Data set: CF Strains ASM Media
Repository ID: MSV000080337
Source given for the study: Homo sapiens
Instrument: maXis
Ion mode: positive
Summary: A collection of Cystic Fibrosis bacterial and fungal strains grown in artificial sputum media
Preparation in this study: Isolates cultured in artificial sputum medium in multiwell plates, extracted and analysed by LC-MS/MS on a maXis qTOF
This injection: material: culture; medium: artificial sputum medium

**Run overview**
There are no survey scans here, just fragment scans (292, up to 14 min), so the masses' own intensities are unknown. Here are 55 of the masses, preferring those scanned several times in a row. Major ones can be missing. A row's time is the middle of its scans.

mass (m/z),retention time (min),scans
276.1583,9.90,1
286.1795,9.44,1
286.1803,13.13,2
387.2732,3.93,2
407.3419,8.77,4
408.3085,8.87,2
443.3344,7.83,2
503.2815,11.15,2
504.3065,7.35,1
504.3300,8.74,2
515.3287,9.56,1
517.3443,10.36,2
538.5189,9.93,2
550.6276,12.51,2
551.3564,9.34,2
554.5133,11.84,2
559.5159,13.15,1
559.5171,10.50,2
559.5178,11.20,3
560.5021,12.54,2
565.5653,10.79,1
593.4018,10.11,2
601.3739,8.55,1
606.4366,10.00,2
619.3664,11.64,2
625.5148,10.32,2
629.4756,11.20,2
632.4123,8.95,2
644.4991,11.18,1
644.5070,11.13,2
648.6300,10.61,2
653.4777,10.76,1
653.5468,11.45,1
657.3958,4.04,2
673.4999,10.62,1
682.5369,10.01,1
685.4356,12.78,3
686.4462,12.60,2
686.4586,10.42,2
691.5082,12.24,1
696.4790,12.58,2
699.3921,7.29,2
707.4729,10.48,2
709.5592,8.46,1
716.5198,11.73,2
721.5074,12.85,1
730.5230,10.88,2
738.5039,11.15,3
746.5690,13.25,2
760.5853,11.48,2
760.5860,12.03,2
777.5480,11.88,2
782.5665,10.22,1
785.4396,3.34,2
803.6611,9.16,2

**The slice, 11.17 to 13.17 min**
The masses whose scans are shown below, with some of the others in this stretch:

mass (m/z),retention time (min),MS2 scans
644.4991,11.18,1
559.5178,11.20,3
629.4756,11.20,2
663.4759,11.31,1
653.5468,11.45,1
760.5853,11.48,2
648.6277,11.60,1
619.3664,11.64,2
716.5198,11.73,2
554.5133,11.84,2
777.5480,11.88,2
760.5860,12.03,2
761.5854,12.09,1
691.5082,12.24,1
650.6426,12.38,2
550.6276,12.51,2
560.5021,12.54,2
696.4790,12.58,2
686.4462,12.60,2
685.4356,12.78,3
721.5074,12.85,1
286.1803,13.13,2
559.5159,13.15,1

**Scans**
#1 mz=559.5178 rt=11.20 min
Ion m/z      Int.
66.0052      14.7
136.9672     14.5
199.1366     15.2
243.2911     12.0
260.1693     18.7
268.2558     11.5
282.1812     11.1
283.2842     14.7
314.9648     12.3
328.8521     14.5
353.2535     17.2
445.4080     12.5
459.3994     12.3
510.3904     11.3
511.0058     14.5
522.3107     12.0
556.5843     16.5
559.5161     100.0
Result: Tentative composition C34H68N2NaO2+. Another ion of the same compound would help confirm this. Much of the strong signal is not assigned to this ion.

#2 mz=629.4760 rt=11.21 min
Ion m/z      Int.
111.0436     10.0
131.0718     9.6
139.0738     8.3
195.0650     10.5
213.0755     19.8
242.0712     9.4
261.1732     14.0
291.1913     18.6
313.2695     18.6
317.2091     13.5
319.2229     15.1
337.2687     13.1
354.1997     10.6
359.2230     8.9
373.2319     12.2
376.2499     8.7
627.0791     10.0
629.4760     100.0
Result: Tentative composition C37H66NaO6+. A better scan would help confirm this.

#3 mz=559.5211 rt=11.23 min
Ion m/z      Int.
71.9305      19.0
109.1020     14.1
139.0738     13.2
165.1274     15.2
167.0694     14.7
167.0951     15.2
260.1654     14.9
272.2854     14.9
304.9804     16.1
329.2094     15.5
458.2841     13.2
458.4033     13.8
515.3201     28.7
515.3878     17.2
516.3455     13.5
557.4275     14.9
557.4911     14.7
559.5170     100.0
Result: Tentative composition C34H68N2NaO2+. Another ion of the same compound would help confirm this.

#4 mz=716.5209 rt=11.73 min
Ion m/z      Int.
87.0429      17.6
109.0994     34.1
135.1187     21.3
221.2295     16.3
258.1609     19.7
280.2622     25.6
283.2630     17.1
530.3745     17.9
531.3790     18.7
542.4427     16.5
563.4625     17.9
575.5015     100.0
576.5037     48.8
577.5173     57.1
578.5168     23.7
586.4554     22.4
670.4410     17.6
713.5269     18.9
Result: Tentative composition C39H75NO8P+. (p = 0.83).
Fragment ions:
  m/z 87.0429 C4H7O2+
  m/z 280.2622 C18H34NO+
  m/z 283.2630 C18H35O2+
  m/z 531.3790 C29H56O6P+
  m/z 575.5015 C37H67O4+
  m/z 577.5173 C37H69O4+
  m/z 578.5168 C36H68NO4+
  m/z 586.4554 C33H65NO5P+

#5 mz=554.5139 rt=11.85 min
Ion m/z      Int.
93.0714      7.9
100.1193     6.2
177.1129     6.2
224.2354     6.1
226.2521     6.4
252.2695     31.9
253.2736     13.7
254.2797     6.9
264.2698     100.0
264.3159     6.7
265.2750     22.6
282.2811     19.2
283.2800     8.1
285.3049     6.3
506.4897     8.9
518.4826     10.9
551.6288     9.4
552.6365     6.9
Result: Likely formula C34H67NO4 ([M+H]+, ion C34H68NO4+). (p = 0.85).
Fragment ions:
  m/z 226.2521 C15H32N+
  m/z 252.2695 C17H34N+
  m/z 264.2698 C18H34N+
  m/z 282.2811 C18H36NO+
  m/z 506.4897 C33H64NO2+ (loss of CH4O2)

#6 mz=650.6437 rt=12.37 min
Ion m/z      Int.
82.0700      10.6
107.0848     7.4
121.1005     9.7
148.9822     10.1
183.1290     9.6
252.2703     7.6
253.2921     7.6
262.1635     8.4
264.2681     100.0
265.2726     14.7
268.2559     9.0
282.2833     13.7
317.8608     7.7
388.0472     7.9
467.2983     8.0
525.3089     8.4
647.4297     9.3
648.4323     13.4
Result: Probably Cer 42:1;O2, C42H83NO3, as [M+H]+. (p = 0.75).
Fragment ions:
  m/z 107.0848 C8H11+
  m/z 121.1005 C9H13+
  m/z 252.2703 C17H34N+
  m/z 264.2681 C18H34N+

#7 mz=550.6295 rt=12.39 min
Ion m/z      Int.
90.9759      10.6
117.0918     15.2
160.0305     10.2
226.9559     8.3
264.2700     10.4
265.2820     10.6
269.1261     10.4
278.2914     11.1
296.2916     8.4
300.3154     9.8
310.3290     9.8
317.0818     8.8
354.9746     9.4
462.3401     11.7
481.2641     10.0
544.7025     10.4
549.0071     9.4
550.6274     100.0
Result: Tentative composition C38H80N+.

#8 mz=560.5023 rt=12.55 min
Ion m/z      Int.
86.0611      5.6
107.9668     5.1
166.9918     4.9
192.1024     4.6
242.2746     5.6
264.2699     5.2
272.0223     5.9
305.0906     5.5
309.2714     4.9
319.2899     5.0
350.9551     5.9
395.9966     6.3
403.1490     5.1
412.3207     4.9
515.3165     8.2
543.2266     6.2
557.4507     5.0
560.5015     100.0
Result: Composition C34H67NNaO3+; not identified further. Another ion of the same compound would help confirm this.

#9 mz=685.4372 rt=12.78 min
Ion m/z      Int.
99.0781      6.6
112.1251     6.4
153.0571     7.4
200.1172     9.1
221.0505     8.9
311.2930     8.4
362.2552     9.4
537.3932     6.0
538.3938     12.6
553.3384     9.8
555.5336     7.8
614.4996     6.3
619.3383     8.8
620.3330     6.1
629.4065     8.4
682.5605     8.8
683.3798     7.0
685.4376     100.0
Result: Composition C42H63NaO4P+; not identified further. Another ion of the same compound would help confirm this.

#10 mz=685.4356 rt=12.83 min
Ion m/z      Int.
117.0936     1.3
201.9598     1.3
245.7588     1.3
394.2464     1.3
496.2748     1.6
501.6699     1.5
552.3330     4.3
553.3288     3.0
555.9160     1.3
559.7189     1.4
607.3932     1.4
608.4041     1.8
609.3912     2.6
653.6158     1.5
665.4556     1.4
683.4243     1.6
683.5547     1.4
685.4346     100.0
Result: Composition C42H63NaO4P+; not identified further. Another ion of the same compound would help confirm this.

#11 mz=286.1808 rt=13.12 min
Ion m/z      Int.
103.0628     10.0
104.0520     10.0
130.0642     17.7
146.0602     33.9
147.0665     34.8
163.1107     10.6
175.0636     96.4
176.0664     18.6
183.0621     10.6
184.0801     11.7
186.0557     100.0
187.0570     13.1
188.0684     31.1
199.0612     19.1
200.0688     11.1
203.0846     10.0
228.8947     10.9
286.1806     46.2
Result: Likely formula C18H23NO2 ([M+H]+, ion C18H24NO2+). (p = 0.82).
Structure candidates for C18H23NO2 [M+H]+, most likely first:
  1-hydroxy-2-(non-1-en-1-yl)quinolin-4-one, CCCCCCCC=Cc1cc(=O)c2ccccc2n1O 0.25
  other 0.75
Fragment ions:
  m/z 130.0642 C9H8N+
  m/z 146.0602 C9H8NO+
  m/z 163.1107 C11H15O+
  m/z 186.0557 C11H8NO2+
  m/z 286.1806 precursor

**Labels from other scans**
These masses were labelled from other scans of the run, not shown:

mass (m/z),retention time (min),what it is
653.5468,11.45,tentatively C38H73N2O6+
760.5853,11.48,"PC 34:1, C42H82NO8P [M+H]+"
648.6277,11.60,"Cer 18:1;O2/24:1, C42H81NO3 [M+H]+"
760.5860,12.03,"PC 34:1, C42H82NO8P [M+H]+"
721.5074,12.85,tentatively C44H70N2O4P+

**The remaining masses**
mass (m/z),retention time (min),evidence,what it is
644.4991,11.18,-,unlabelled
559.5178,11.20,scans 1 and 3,tentatively C34H68N2NaO2+ (the spectrum may be mixed)
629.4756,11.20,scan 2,tentatively C37H66NaO6+
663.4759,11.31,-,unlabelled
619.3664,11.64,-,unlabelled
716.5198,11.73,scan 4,tentatively C39H75NO8P+
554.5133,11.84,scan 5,probably C34H67NO4 [M+H]+
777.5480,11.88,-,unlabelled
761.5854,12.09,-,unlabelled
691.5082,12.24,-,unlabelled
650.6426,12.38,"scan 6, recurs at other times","likely Cer 42:1;O2, C42H83NO3 [M+H]+ (perhaps background, or a peak's tail)"
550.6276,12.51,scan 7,tentatively C38H80N+
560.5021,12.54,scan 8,probably C34H67NNaO3+
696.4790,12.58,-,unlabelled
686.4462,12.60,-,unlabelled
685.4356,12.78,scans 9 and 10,probably C42H63NaO4P+
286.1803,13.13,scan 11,probably C18H23NO2 [M+H]+
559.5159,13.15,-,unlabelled